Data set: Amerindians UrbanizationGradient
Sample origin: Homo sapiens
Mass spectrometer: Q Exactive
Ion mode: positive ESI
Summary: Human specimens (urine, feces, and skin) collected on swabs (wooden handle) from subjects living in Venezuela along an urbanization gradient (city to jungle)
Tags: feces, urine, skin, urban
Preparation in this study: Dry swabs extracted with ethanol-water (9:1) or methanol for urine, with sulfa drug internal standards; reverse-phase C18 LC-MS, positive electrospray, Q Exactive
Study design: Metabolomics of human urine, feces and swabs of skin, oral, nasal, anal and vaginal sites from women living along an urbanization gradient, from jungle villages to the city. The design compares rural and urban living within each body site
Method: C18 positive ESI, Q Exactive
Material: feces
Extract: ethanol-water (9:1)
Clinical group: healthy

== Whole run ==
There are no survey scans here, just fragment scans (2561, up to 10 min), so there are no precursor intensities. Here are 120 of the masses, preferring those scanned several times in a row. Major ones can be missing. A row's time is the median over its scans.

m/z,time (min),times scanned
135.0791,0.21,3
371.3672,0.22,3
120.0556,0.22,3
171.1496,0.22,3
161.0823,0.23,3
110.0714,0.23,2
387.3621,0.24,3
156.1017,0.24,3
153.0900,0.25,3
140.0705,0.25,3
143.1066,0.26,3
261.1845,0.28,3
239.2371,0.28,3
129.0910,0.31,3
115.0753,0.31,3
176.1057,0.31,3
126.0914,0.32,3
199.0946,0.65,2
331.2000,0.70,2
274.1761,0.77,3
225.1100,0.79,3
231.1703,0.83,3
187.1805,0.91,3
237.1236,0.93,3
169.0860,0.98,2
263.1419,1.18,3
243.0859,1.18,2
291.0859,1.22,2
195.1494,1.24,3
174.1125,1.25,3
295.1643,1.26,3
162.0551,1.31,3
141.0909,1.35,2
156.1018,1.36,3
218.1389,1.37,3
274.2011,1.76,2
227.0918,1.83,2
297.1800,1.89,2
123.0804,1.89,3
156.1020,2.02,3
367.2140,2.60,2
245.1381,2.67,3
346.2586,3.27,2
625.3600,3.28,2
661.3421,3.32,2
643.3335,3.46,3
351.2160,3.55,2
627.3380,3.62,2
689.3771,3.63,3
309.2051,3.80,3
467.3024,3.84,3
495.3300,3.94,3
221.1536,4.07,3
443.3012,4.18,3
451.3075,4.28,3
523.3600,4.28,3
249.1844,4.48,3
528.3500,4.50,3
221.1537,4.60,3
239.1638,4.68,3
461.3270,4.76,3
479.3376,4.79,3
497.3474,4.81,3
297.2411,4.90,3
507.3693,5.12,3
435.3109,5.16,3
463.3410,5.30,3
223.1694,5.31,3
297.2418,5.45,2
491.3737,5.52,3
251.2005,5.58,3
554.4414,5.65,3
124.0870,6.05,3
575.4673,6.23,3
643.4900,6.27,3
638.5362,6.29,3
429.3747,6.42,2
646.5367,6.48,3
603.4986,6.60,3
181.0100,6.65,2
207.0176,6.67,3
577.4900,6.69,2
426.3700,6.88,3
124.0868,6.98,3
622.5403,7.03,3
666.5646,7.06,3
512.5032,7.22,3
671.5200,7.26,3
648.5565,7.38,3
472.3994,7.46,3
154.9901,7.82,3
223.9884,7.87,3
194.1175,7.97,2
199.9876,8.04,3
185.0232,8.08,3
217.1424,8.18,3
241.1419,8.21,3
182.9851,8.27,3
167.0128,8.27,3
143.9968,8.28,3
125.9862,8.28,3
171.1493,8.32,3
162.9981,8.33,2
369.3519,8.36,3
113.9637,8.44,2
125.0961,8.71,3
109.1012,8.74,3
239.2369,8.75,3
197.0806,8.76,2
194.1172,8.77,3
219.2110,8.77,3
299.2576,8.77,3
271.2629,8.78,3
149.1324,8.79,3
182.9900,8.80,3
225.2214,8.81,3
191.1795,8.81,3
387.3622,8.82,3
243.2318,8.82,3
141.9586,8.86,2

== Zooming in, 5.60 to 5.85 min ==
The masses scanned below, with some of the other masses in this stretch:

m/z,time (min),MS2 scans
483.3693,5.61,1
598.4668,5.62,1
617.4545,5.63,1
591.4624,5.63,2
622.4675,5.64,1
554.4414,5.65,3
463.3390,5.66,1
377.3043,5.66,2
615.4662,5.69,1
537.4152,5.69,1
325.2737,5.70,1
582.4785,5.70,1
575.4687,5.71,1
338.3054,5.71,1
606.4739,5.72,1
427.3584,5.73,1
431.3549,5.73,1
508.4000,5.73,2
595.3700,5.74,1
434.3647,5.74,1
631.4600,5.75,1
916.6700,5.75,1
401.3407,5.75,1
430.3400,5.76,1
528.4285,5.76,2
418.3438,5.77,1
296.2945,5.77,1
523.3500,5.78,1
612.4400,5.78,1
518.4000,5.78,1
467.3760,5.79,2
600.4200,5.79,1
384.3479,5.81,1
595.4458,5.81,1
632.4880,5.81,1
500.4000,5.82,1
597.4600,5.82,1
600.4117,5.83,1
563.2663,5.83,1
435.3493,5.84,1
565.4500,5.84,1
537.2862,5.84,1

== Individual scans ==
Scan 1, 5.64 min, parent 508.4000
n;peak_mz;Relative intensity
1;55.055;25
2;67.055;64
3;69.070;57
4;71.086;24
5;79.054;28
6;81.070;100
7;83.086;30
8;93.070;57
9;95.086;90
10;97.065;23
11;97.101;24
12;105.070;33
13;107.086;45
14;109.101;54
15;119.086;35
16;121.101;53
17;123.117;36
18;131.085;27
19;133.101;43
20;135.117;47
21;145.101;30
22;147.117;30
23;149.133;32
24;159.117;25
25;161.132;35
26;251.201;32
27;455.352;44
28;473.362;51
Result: Level 3: related to the [M+NH4]+ ion of alisol A 24-acetate, CC(=O)OC(C(O)CC(C)C1=C2CC(O)C3C4(C)CCC(=O)C(C)(C)C4CCC3(C)C2(C)CC1)C(C)(C)O, with -C2H2O (-42.0106 Da). Likely C30H50O5, observed as [M+NH4]+. The scaffold is a hypothesis.
Annotated peaks:
  55.055: C4H7+
  67.055: C5H7+
  69.070: C5H9+
  79.054: C6H7+
  81.070: C6H9+
  83.086: C6H11+
  93.070: C7H9+
  95.086: C7H11+
  97.065: C6H9O+
  105.070: C8H9+
  107.086: C8H11+
  109.101: C8H13+
  119.086: C9H11+
  123.117: C9H15+
  131.085: C10H11+
  145.101: C11H13+
  147.117: C11H15+
  149.133: C11H17+
  159.117: C12H15+
  161.132: C12H17+
  455.352: C30H47O3+
  473.362: C30H49O4+

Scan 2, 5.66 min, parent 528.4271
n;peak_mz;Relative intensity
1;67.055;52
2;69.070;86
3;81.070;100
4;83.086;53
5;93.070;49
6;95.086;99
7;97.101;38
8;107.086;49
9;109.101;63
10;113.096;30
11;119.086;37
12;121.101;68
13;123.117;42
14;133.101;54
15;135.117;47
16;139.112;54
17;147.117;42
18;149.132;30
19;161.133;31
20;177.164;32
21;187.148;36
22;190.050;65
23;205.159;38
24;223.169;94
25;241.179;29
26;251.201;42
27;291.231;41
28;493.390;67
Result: Likely formula C30H54O6 ([M+NH4]+, ion C30H58NO6+). A better scan would help confirm this. (p = 0.74).
Annotated peaks:
  67.055: C5H7+
  69.070: C5H9+
  81.070: C6H9+
  83.086: C6H11+
  93.070: C7H9+
  95.086: C7H11+
  97.101: C7H13+
  107.086: C8H11+
  109.101: C8H13+
  113.096: C7H13O+
  119.086: C9H11+
  123.117: C9H15+
  139.112: C9H15O+
  147.117: C11H15+
  149.132: C11H17+
  161.133: C12H17+
  177.164: C13H21+
  187.148: C14H19+
  205.159: C14H21O+
  223.169: C14H23O2+
  241.179: C14H25O3+
  251.201: C16H27O2+
  493.390: C30H53O5+

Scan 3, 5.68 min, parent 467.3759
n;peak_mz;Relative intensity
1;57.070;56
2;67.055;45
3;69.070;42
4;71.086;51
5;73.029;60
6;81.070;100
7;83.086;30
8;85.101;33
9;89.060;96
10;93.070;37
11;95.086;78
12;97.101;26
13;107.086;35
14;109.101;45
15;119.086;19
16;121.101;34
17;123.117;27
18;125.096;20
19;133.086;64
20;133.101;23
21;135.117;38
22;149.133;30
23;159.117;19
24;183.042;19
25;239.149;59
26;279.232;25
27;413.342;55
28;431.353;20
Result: Best ion formula, uncertain: C28H51O5+. A better scan would help confirm this. (p = 0.80).
Annotated peaks:
  57.070: C4H9+
  67.055: C5H7+
  69.070: C5H9+
  71.086: C5H11+
  73.029: C3H5O2+
  81.070: C6H9+
  83.086: C6H11+
  85.101: C6H13+
  93.070: C7H9+
  95.086: C7H11+
  97.101: C7H13+
  107.086: C8H11+
  109.101: C8H13+
  119.086: C9H11+
  123.117: C9H15+
  125.096: C8H13O+
  149.133: C11H17+
  159.117: C12H15+
  279.232: C18H31O2+
  413.342: C28H45O2+
  431.353: C28H47O3+

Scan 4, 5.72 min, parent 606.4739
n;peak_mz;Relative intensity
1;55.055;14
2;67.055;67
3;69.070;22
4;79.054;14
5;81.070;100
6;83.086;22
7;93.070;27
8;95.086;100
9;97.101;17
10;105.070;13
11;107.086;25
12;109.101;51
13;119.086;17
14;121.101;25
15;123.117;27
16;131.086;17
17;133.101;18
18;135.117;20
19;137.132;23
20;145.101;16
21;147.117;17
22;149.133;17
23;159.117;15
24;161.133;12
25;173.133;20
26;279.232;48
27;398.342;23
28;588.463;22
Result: Best ion formula, uncertain: C36H64NO6+. Another ion of the same compound would help confirm this. (p = 0.51).
Annotated peaks:
  55.055: C4H7+
  67.055: C5H7+
  69.070: C5H9+
  79.054: C6H7+
  81.070: C6H9+
  83.086: C6H11+
  93.070: C7H9+
  95.086: C7H11+
  97.101: C7H13+
  105.070: C8H9+
  107.086: C8H11+
  109.101: C8H13+
  119.086: C9H11+
  123.117: C9H15+
  131.086: C10H11+
  137.132: C10H17+
  145.101: C11H13+
  147.117: C11H15+
  149.133: C11H17+
  159.117: C12H15+
  161.133: C12H17+
  173.133: C13H17+
  279.232: C18H31O2+
  398.342: C27H44NO+
  588.463: C36H62NO5+

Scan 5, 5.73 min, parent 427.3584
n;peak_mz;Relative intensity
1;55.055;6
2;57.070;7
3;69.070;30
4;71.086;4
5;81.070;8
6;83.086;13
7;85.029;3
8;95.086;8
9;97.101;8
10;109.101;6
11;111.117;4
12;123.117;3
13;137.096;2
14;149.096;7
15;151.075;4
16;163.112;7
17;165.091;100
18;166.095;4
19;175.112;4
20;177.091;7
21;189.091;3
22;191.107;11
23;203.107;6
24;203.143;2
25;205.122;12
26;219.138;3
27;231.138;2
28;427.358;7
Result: Tentatively CC(C)=CCCC(C)=CCCC(C)CCCC1(C)CCc2c(C)c(O)c(C)c(C)c2O1 or a related isomer (C29H46O2, [M+H]+). (p = 0.51). Class: Prenol lipids.
Ranked candidates for C29H46O2 [M+H]+:
  CC(C)=CCCC(C)=CCCC(C)CCCC1(C)CCc2c(C)c(O)c(C)c(C)c2O1 (0.48)
  something else (0.52)
Annotated peaks:
  55.055: C4H7+
  57.070: C4H9+
  69.070: C5H9+
  81.070: C6H9+
  83.086: C6H11+
  95.086: C7H11+
  97.101: C7H13+
  109.101: C8H13+
  111.117: C8H15+
  149.096: C10H13O+
  163.112: C11H15O+
  165.091: C10H13O2+
  177.091: C11H13O2+
  191.107: C12H15O2+
  203.107: C13H15O2+
  205.122: C13H17O2+
  427.358: C29H47O2+ (precursor)

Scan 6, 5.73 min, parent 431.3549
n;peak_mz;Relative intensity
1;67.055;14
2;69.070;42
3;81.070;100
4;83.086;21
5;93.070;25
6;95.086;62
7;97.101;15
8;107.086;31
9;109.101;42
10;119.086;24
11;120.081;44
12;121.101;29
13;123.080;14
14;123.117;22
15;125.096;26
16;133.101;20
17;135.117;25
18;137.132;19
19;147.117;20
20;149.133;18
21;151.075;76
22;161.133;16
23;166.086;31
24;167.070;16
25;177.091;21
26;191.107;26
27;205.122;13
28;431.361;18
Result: Candidate ion formulas, none certain: C25H51O3S+, score 0.36. Low-mass fragments fit 161.133 C12H17+, 149.133 C11H17+, 147.117 C11H15+, 137.132 C10H17+, 123.117 C9H15+, 120.081 C8H10N+, 119.086 C9H11+, 109.101 C8H13+, 107.086 C8H11+, 97.101 C7H13+, 95.086 C7H11+, 93.070 C7H9+, 83.086 C6H11+, 81.070 C6H9+, 69.070 C5H9+, 67.055 C5H7+.

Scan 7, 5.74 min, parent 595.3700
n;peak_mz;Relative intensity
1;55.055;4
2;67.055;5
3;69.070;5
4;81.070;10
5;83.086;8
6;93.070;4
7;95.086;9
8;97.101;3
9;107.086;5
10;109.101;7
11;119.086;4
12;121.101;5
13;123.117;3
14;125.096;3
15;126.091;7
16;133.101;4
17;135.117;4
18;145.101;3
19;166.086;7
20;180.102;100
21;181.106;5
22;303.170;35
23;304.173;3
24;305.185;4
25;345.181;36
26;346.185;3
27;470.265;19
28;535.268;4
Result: Best ion formula, uncertain: C35H51N2O6+. The call may need more than this one scan. (p = 0.54).
Ranked candidates for C35H50N2O6 [M+H]+:
  Trp-CA, CC(CCC(=O)NC(Cc1c[nH]c2ccccc12)C(=O)O)C1CCC2C3C(O)CC4CC(O)CCC4(C)C3CC(O)C12C (0.25)
  something else (0.75)
Annotated peaks:
  55.055: C4H7+
  67.055: C5H7+
  69.070: C5H9+
  81.070: C6H9+
  83.086: C6H11+
  93.070: C7H9+
  95.086: C7H11+
  107.086: C8H11+
  109.101: C8H13+
  126.091: C7H12NO+
  166.086: C9H12NO2+
  180.102: C10H14NO2+
  303.170: C17H23N2O3+
  345.181: C19H25N2O4+
  470.265: C28H38O6+•

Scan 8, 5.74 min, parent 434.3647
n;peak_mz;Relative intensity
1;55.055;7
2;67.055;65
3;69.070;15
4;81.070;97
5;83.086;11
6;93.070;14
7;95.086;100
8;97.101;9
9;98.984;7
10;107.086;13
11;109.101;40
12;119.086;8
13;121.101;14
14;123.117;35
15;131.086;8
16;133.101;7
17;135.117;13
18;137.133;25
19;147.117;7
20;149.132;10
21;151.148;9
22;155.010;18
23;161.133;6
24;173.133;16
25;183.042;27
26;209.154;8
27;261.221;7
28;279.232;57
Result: Candidate ion formulas, none certain: C27H48NO3+, score 0.32. Low-mass fragments fit 173.133 C13H17+, 161.133 C12H17+, 151.148 C11H19+, 149.132 C11H17+, 147.117 C11H15+, 137.133 C10H17+, 131.086 C10H11+, 123.117 C9H15+, 119.086 C9H11+, 109.101 C8H13+, 107.086 C8H11+, 97.101 C7H13+, 95.086 C7H11+, 93.070 C7H9+, 83.086 C6H11+, 81.070 C6H9+, 69.070 C5H9+, 67.055 C5H7+, 55.055 C4H7+.

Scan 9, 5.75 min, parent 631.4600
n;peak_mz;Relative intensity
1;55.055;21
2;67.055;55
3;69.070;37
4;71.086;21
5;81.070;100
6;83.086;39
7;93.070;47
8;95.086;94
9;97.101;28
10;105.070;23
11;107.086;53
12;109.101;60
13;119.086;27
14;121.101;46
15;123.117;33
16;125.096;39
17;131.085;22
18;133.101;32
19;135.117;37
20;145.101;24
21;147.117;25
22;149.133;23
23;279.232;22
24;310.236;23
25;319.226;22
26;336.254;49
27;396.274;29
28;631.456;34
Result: Low-mass fragments fit 149.133 C11H17+, 147.117 C11H15+, 145.101 C11H13+, 131.085 C10H11+, 123.117 C9H15+, 119.086 C9H11+, 109.101 C8H13+, 107.086 C8H11+, 105.070 C8H9+, 97.101 C7H13+, 95.086 C7H11+, 93.070 C7H9+, 83.086 C6H11+, 81.070 C6H9+, 71.086 C5H11+, 69.070 C5H9+, 67.055 C5H7+, 55.055 C4H7+.

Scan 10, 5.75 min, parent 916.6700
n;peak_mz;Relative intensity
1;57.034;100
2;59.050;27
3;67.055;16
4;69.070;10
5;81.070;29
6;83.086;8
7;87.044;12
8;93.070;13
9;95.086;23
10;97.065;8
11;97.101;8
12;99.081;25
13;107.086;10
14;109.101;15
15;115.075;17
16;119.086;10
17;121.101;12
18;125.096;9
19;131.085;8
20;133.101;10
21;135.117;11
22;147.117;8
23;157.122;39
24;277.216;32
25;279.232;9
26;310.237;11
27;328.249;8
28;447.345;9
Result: Low-mass fragments fit 147.117 C11H15+, 131.085 C10H11+, 119.086 C9H11+, 109.101 C8H13+, 107.086 C8H11+, 97.101 C7H13+, 95.086 C7H11+, 93.070 C7H9+, 87.044 C4H7O2+, 83.086 C6H11+, 81.070 C6H9+, 69.070 C5H9+, 67.055 C5H7+, 59.050 C3H7O+, 57.034 C3H5O+.

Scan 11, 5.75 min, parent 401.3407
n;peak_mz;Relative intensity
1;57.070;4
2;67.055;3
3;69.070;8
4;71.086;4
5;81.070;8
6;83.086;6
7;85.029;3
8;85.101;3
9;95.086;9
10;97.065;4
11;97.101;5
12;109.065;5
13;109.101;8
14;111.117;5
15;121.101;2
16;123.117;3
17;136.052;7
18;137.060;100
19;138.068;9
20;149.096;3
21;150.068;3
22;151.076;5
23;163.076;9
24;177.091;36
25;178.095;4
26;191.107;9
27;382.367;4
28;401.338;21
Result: Best ion formula, uncertain: C27H45O2+. A better scan would help confirm this. (p = 0.70).
Annotated peaks:
  57.070: C4H9+
  69.070: C5H9+
  81.070: C6H9+
  83.086: C6H11+
  95.086: C7H11+
  97.065: C6H9O+
  97.101: C7H13+
  109.065: C7H9O+
  109.101: C8H13+
  111.117: C8H15+
  137.060: C8H9O2+
  151.076: C9H11O2+
  163.076: C10H11O2+
  177.091: C11H13O2+
  191.107: C12H15O2+
  401.338: C27H45O2+ (precursor)

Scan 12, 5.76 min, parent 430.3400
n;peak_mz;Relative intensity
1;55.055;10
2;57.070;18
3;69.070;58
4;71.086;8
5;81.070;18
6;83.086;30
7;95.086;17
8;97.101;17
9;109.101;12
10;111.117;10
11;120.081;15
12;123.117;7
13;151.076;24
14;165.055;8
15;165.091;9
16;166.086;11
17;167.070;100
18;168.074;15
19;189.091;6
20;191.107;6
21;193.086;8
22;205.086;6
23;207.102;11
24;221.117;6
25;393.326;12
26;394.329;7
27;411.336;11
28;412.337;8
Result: Low-mass fragments fit 123.117 C9H15+, 120.081 C8H10N+, 111.117 C8H15+, 109.101 C8H13+, 97.101 C7H13+, 95.086 C7H11+, 83.086 C6H11+, 81.070 C6H9+, 71.086 C5H11+, 69.070 C5H9+, 57.070 C4H9+, 55.055 C4H7+.

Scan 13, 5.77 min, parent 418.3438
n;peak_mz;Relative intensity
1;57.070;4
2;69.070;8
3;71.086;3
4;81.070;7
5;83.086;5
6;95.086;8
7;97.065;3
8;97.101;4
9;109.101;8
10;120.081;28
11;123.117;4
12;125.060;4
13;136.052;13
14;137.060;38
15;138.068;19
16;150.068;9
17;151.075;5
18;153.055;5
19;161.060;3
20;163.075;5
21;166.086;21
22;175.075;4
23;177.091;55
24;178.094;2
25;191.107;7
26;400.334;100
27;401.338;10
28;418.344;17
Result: Candidate ion formulas, none certain: C25H44N3O2+, score 0.73. Top candidate: [M+H]+ of C25H43N3O2. If C25H44N3O2+: fragments: 400.334 C25H42N3O+, 191.107 C12H15O2+, 177.091 C11H13O2+, 175.075 C11H11O2+, 166.086 C9H12NO2+, 163.075 C10H11O2+, 151.075 C9H11O2+, 137.060 C8H9O2+, 125.060 C7H9O2+, 120.081 C8H10N+, 109.101 C8H13+, 95.086 C7H11+, 83.086 C6H11+, 81.070 C6H9+, 69.070 C5H9+. Precursor loses H2O to 400.334.

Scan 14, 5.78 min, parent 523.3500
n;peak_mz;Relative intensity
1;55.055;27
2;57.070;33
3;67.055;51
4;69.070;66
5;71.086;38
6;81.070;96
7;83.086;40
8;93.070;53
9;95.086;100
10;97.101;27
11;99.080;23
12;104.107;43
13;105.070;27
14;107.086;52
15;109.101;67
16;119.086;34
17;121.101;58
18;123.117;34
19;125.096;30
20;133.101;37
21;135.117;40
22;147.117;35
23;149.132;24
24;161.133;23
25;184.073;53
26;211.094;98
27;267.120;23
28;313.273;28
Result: Low-mass fragments fit 161.133 C12H17+, 149.132 C11H17+, 147.117 C11H15+, 123.117 C9H15+, 119.086 C9H11+, 109.101 C8H13+, 107.086 C8H11+, 105.070 C8H9+, 104.107 C5H14NO+, 97.101 C7H13+, 95.086 C7H11+, 93.070 C7H9+, 83.086 C6H11+, 81.070 C6H9+, 71.086 C5H11+, 69.070 C5H9+, 67.055 C5H7+, 57.070 C4H9+, 55.055 C4H7+.

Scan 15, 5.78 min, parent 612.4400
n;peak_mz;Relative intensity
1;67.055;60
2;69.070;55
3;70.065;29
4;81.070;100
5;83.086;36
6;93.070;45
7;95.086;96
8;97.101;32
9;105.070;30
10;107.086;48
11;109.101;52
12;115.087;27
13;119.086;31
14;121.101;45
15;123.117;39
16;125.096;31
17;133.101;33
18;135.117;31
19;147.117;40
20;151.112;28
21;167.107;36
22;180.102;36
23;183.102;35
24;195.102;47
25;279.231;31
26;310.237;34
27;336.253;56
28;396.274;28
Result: Candidate ion formulas, none certain: C34H63NO6P+, score 0.22. Low-mass fragments fit 147.117 C11H15+, 123.117 C9H15+, 119.086 C9H11+, 115.087 C5H11N2O+, 109.101 C8H13+, 107.086 C8H11+, 105.070 C8H9+, 97.101 C7H13+, 95.086 C7H11+, 93.070 C7H9+, 83.086 C6H11+, 81.070 C6H9+, 70.065 C4H8N+, 69.070 C5H9+, 67.055 C5H7+.

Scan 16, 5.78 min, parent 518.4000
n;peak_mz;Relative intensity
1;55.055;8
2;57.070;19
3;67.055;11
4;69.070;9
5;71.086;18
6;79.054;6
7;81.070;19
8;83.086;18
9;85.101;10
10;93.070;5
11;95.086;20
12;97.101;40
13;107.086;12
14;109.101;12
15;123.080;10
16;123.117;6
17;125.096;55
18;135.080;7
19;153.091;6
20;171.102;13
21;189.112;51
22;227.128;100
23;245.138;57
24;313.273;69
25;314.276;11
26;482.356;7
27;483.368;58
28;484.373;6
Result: Best ion formula, uncertain: C28H56NO7+.
Annotated peaks:
  55.055: C4H7+
  57.070: C4H9+
  67.055: C5H7+
  69.070: C5H9+
  71.086: C5H11+
  79.054: C6H7+
  81.070: C6H9+
  83.086: C6H11+
  85.101: C6H13+
  93.070: C7H9+
  95.086: C7H11+
  97.101: C7H13+
  107.086: C8H11+
  109.101: C8H13+
  123.080: C8H11O+
  123.117: C9H15+
  125.096: C8H13O+
  135.080: C9H11O+
  153.091: C9H13O2+
  171.102: C9H15O3+
  189.112: C9H17O4+
  227.128: C12H19O4+
  245.138: C12H21O5+
  313.273: C19H37O3+
  483.368: C28H51O6+

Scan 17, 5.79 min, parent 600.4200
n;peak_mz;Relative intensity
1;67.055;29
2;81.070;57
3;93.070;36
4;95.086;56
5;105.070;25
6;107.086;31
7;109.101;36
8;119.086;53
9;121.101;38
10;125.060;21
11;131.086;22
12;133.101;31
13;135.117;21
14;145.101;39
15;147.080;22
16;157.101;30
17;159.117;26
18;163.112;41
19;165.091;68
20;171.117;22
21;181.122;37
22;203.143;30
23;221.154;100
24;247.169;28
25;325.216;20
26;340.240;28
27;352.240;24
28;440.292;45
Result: Low-mass fragments fit 171.117 C13H15+, 159.117 C12H15+, 157.101 C12H13+, 145.101 C11H13+, 131.086 C10H11+, 119.086 C9H11+, 109.101 C8H13+, 107.086 C8H11+, 105.070 C8H9+, 95.086 C7H11+, 93.070 C7H9+, 81.070 C6H9+, 67.055 C5H7+.

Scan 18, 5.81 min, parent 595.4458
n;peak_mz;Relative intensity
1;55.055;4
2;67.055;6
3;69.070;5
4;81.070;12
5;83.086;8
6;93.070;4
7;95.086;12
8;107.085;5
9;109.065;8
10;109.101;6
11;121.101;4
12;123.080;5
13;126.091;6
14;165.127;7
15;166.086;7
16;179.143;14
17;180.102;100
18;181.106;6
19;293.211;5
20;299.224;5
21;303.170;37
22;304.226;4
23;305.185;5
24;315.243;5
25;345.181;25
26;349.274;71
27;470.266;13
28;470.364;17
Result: Candidate ion formulas, none certain: C37H59N2O4+, score 0.18. Low-mass fragments fit 109.101 C8H13+, 95.086 C7H11+, 83.086 C6H11+, 81.070 C6H9+, 67.055 C5H7+.

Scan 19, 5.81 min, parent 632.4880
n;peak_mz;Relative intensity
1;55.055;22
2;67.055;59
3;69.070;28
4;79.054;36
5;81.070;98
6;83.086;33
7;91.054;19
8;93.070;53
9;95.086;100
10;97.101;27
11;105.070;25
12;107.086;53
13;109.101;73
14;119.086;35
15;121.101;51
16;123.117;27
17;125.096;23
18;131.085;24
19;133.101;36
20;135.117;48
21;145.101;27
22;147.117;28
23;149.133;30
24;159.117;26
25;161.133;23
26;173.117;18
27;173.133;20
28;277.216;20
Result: Best ion formula, uncertain: C36H67NNaO6+. Another ion of the same compound would help confirm this. (p = 0.65).
Annotated peaks:
  55.055: C4H7+
  67.055: C5H7+
  69.070: C5H9+
  79.054: C6H7+
  81.070: C6H9+
  83.086: C6H11+
  91.054: C7H7+
  93.070: C7H9+
  95.086: C7H11+
  97.101: C7H13+
  105.070: C8H9+
  107.086: C8H11+
  109.101: C8H13+
  119.086: C9H11+
  123.117: C9H15+
  125.096: C8H13O+
  131.085: C10H11+
  145.101: C11H13+
  147.117: C11H15+
  149.133: C11H17+
  159.117: C12H15+
  161.133: C12H17+
  173.117: C9H17O3+
  173.133: C13H17+
  277.216: C18H29O2+

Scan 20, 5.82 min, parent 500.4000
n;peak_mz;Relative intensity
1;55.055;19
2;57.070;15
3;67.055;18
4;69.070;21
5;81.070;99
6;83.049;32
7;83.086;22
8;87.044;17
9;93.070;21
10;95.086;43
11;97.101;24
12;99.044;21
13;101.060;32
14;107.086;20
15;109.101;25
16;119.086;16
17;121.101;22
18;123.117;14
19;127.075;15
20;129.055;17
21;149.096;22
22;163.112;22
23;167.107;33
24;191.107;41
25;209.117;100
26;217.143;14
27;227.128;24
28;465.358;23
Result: Low-mass fragments fit 123.117 C9H15+, 119.086 C9H11+, 109.101 C8H13+, 107.086 C8H11+, 97.101 C7H13+, 95.086 C7H11+, 93.070 C7H9+, 87.044 C4H7O2+, 83.086 C6H11+, 81.070 C6H9+, 69.070 C5H9+, 67.055 C5H7+, 57.070 C4H9+, 55.055 C4H7+.

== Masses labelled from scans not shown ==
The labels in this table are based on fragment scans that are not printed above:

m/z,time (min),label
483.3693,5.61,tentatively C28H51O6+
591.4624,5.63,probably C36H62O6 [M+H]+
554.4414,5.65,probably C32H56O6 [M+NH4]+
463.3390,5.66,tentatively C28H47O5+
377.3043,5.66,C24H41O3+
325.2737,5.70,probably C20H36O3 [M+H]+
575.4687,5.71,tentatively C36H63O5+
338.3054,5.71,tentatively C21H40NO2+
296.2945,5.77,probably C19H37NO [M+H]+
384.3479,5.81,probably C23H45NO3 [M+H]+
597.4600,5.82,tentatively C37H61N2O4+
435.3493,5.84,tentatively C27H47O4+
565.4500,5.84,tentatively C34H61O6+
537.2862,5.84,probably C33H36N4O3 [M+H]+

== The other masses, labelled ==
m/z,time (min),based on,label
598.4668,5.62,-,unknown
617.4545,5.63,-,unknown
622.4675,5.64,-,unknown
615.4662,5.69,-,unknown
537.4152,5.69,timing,probably [M+H]+ of the molecule that gives 554.4414 (C32H56O6)
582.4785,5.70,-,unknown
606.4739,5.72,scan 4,tentatively C36H64NO6+
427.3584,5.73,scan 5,"tentatively CC(C)=CCCC(C)=CCCC(C)CCCC1(C)CCc2c(C)c(O)c(C)c(C)c2O1 or an isomer, C29H46O2 [M+H]+"
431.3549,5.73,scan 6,unknown
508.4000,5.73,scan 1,probably C30H50O5 [M+NH4]+
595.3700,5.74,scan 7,tentatively C35H51N2O6+
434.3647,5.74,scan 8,unknown
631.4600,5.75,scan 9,unknown
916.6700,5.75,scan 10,unknown
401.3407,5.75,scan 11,tentatively C27H45O2+
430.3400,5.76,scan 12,unknown
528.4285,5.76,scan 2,probably C30H54O6 [M+NH4]+
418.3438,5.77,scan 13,unknown
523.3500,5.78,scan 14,unknown
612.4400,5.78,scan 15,unknown
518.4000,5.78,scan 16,tentatively C28H56NO7+
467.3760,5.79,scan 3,tentatively C28H51O5+
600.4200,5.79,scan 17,unknown
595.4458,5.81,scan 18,unknown
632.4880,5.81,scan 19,tentatively C36H67NNaO6+
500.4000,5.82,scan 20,unknown
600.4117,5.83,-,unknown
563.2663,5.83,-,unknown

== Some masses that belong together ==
- At 5.65 min, 2 masses probably come from one molecule, C32H56O6: 554.4414 [M+NH4]+ and 537.4152 [M+H]+.